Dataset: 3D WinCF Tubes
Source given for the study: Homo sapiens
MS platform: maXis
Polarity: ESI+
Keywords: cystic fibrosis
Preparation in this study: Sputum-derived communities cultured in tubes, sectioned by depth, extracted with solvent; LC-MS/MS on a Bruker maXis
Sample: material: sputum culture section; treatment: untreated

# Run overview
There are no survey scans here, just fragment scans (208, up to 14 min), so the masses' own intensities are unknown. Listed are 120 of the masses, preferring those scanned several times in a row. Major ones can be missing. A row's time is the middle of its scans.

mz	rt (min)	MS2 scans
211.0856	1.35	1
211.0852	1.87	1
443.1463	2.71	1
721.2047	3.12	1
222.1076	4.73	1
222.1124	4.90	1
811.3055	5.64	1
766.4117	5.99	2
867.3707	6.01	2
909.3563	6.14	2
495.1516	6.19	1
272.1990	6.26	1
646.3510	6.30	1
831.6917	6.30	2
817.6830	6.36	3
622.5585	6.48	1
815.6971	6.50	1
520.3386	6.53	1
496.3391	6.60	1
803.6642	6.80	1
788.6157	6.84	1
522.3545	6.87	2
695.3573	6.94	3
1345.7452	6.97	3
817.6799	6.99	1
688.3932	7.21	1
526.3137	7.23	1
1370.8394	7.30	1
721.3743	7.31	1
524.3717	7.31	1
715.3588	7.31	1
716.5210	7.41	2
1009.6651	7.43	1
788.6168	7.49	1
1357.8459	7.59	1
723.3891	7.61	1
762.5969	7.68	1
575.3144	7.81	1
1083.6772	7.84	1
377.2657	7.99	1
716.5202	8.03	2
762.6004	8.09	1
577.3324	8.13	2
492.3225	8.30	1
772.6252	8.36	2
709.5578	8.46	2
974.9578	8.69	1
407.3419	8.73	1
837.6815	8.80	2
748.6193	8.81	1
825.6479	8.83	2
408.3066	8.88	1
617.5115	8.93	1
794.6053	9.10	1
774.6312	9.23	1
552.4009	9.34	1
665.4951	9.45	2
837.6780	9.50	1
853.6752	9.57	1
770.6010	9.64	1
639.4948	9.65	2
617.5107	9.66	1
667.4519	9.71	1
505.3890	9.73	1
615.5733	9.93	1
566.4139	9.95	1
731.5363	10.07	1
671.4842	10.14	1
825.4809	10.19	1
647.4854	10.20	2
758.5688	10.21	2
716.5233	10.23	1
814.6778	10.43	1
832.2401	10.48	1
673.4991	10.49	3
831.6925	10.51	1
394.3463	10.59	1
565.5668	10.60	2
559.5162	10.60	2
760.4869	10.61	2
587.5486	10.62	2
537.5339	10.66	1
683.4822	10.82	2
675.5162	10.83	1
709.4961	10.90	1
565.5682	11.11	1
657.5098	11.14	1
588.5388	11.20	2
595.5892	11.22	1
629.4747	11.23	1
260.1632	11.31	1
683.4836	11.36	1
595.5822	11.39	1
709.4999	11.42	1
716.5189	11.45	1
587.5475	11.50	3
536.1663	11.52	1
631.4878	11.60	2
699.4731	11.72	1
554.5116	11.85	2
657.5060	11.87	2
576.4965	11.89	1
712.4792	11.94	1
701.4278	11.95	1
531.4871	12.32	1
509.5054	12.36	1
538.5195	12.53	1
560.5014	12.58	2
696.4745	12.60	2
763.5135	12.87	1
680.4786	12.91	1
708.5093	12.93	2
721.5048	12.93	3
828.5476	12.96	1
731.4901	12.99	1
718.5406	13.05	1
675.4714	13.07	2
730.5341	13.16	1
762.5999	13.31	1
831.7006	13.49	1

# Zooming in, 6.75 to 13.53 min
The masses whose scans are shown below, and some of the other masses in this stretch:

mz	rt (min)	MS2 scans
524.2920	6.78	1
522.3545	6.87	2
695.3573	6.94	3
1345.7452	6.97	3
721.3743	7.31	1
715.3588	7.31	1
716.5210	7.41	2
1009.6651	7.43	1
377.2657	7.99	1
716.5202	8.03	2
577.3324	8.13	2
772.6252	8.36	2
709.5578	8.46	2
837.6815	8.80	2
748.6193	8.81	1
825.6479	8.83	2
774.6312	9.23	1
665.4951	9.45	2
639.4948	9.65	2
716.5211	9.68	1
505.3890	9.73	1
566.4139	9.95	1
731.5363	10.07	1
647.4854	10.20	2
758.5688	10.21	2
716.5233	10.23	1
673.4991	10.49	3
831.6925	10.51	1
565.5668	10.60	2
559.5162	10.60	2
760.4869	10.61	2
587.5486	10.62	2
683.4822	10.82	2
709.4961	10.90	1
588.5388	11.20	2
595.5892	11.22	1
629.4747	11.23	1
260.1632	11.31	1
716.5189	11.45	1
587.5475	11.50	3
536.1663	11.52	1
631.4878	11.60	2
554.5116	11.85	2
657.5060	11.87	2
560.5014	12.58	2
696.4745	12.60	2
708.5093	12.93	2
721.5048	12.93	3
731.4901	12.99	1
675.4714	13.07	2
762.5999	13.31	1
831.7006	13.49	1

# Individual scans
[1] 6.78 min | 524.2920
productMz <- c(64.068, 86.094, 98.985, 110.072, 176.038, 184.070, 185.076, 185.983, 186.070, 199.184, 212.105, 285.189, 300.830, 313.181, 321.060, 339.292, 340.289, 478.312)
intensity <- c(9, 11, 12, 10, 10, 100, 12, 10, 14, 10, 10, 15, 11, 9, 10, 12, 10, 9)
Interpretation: Formula: undetermined. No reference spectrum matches.

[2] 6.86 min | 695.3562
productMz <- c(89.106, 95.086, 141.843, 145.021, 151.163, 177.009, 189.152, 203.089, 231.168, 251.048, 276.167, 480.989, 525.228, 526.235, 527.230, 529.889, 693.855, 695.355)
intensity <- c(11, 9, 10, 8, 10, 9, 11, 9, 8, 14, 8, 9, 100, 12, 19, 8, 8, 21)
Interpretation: By mass alone: 95.086 C7H11+, 89.106 C4H13N2+. Formula: undetermined. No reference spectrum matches.

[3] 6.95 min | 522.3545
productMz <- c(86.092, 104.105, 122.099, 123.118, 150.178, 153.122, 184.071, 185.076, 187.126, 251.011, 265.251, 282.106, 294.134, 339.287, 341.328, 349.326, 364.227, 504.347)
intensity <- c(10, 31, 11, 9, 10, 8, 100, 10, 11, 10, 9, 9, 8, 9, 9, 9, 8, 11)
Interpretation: Composition C26H53NO7P+; not identified further. Estimated probability 0.98. Likely class: Glycerophospholipids.
Annotated peaks:
- 504.347 C26H51NO6P+
- 339.287 C21H39O3+
- 265.251 C18H33O+

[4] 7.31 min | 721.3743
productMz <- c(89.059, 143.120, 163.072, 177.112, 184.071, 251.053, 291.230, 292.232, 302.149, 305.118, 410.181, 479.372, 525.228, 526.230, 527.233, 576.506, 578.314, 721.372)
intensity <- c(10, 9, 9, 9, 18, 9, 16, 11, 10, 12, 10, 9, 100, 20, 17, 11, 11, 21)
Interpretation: By mass alone: 89.059 C4H9O2+. Formula: undetermined. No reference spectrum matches.

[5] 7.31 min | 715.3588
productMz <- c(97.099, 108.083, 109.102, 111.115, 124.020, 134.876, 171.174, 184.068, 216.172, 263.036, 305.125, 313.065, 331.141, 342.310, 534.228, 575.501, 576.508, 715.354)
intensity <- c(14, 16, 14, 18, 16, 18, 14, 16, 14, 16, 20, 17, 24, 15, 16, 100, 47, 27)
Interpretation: By mass alone: 111.115 C8H15+, 97.099 C7H13+. Formula: undetermined. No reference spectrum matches.

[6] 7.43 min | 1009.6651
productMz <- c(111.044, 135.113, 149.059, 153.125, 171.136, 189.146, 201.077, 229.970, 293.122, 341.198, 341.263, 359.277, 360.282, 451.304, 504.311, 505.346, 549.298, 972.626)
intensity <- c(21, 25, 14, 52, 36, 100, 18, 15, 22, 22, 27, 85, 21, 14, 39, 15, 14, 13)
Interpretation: Ion formula probably C52H97O18+. Another ion of the same compound would help confirm this.

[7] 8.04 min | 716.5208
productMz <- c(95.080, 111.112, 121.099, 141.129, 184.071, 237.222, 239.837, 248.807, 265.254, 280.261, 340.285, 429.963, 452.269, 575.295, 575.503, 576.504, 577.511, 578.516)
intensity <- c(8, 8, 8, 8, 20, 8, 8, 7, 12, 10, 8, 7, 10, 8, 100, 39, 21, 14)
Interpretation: Composition C39H75NO8P+; not identified further. Estimated probability 0.99. Likely class: Glycerophospholipids.
Annotated peaks:
- 575.503 C37H67O4+
- 340.285 C20H38NO3+
- 280.261 C18H34NO+
- 265.254 C18H33O+
- 237.222 C16H29O+

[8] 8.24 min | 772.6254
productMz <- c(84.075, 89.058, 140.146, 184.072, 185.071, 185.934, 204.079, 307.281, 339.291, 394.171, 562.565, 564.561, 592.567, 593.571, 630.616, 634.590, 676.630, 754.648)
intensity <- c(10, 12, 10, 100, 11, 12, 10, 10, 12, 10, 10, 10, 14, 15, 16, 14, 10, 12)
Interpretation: [M+H]+ of PC O-36:2, C44H86NO7P (rule-based lipid annotation).
Annotated peaks:
- 634.590 C37H81NO4P+
- 630.616 C42H80NO2+
- 592.567 C38H74NO3+

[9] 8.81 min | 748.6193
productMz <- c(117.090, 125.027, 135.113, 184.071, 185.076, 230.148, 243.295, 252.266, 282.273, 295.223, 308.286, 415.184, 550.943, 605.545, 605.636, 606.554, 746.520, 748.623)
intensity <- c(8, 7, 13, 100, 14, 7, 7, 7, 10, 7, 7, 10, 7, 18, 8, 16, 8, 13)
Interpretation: Level 3: PC O-34:0 | C42H86NO7P | [M+H]+.
Annotated peaks:
- 606.554 C35H77NO4P+
- 252.266 C17H34N+
- 117.090 C6H13O2+

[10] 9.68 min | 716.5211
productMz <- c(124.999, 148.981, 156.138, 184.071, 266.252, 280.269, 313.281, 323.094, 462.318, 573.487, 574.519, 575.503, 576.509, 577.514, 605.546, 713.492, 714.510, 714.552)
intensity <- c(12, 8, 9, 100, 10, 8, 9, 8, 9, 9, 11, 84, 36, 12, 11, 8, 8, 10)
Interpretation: Composition C39H75NO8P+; not identified further. Estimated probability 0.99. Likely class: Glycerophospholipids.
Annotated peaks:
- 575.503 C37H67O4+
- 574.519 C37H68NO3+
- 573.487 C37H65O4+
- 156.138 C9H18NO+
- 124.999 C2H6O4P+

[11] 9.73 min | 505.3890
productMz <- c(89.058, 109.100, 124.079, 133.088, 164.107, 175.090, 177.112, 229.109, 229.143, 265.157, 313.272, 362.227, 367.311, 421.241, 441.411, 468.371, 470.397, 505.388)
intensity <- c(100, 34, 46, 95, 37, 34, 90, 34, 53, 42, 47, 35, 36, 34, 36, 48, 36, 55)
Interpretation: Ion formula probably C31H53O5+. This scan alone may not settle the call. Some main peaks are unassigned, so the spectrum may be mixed.

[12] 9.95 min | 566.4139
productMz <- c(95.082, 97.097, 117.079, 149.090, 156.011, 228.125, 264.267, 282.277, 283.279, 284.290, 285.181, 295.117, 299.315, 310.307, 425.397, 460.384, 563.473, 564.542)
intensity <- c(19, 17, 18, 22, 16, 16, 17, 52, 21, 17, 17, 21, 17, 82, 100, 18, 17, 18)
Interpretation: Ion formula probably C29H61NO7P+. This scan alone may not settle the call. Estimated probability 0.75.
Annotated peaks:
- 425.397 C27H53O3+
- 310.307 C20H40NO+
- 282.277 C18H36NO+
- 264.267 C18H34N+

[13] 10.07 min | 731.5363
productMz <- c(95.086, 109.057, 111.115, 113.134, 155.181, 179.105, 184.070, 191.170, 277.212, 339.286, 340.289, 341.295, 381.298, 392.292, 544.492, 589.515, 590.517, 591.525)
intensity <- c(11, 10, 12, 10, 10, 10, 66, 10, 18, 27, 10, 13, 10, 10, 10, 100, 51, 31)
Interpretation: Losses from the precursor: C2H8NO4P to 590.517. By mass alone: 95.086 C7H11+. Formula: undetermined. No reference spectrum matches.

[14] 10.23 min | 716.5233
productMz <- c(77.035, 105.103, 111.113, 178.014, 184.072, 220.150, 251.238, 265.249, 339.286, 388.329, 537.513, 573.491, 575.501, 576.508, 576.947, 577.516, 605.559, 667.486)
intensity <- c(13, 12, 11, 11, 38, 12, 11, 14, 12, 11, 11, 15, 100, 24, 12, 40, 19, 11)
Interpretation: Composition C39H75NO8P+; not identified further. Estimated probability 0.99. Likely class: Glycerophospholipids.
Annotated peaks:
- 577.516 C37H69O4+
- 575.501 C37H67O4+
- 573.491 C37H65O4+
- 339.286 C21H39O3+
- 251.238 C17H31O+

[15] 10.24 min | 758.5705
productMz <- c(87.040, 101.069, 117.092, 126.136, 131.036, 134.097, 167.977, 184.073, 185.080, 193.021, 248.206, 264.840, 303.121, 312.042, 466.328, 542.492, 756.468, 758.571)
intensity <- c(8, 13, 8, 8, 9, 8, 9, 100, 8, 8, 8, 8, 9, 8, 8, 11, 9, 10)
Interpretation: Lipid: PC 34:2 (C42H80NO8P, [M+H]+).
Annotated peaks:
- 758.571 C42H81NO8P+ (precursor)
- 542.492 C36H64NO2+
- 466.328 C23H49NO6P+
- 185.080 C9H13O4+
- 134.097 C9H12N+

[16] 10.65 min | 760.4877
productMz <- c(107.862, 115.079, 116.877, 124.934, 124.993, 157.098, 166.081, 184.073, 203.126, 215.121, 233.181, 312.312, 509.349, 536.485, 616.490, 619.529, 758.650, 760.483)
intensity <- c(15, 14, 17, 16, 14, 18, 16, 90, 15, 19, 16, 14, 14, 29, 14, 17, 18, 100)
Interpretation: Precursor ion composition C43H71NO8P+; no structure assigned.
Annotated peaks:
- 760.483 C43H71NO8P+ (precursor)
- 616.490 C38H66NO5+
- 536.485 C37H62NO+
- 203.126 C10H19O4+

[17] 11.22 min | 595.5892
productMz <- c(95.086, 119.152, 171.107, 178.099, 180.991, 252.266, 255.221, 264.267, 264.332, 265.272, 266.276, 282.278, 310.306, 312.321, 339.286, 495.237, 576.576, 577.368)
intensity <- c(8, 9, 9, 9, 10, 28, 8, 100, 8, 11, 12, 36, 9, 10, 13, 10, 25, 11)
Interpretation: By mass alone: 95.086 C7H11+. Formula: undetermined. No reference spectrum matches.

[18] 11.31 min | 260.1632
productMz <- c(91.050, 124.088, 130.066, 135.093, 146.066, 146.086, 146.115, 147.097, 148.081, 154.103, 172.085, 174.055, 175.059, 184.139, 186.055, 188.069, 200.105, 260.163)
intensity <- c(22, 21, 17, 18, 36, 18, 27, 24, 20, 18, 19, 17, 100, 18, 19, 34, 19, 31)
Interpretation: Composition C16H22NO2+; not identified further. This scan alone may not settle the call. Some main peaks are unassigned, so the spectrum may be mixed.

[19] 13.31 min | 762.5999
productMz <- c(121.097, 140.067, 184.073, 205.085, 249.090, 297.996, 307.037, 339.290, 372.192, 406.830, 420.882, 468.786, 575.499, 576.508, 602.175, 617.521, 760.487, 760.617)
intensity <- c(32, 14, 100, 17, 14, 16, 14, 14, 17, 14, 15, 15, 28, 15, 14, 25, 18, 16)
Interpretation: Likely the lipid PC 34:0 (C42H84NO8P, [M+H]+).

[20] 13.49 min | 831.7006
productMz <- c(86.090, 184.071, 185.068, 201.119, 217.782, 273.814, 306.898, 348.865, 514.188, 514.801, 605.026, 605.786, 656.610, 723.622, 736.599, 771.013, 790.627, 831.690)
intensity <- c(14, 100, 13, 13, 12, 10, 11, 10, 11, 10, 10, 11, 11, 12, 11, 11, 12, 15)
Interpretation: Ion formula probably C47H96N2O7P+. This scan alone may not settle the call.

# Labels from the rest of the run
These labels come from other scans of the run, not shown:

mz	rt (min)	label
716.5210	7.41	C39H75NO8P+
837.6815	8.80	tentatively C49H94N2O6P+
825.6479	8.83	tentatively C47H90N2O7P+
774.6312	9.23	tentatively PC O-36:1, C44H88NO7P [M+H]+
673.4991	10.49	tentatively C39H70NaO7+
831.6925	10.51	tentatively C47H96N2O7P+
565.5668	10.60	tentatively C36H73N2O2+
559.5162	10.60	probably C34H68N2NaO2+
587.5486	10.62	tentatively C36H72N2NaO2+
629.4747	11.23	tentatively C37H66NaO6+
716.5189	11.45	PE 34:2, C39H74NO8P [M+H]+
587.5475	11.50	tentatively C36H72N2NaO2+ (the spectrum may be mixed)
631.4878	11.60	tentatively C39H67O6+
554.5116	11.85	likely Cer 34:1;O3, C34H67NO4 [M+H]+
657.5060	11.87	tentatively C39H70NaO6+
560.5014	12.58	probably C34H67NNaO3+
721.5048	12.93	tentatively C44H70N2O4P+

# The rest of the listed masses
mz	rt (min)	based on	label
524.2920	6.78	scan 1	no label
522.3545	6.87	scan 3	C26H53NO7P+
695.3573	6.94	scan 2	no label
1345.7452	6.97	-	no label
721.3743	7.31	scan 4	no label
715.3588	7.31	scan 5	no label
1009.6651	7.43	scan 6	tentatively C52H97O18+
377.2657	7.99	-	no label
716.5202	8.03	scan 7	C39H75NO8P+
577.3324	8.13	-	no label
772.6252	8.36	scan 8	PC O-36:2, C44H86NO7P [M+H]+
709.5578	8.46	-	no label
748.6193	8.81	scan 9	PC O-34:0, C42H86NO7P [M+H]+
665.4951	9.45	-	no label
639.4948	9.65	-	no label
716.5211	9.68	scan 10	C39H75NO8P+
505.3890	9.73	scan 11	tentatively C31H53O5+ (the spectrum may be mixed)
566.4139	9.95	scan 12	tentatively C29H61NO7P+
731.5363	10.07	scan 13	no label
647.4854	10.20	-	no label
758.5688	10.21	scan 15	PC 34:2, C42H80NO8P [M+H]+
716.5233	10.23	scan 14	C39H75NO8P+
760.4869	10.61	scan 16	C43H71NO8P+
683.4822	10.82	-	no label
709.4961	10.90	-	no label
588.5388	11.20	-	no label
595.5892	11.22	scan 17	no label
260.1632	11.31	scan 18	probably C16H22NO2+ (the spectrum may be mixed)
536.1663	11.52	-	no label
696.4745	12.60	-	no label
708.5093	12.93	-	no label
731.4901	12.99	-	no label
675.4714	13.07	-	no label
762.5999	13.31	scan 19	likely PC 34:0, C42H84NO8P [M+H]+
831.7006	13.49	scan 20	tentatively C47H96N2O7P+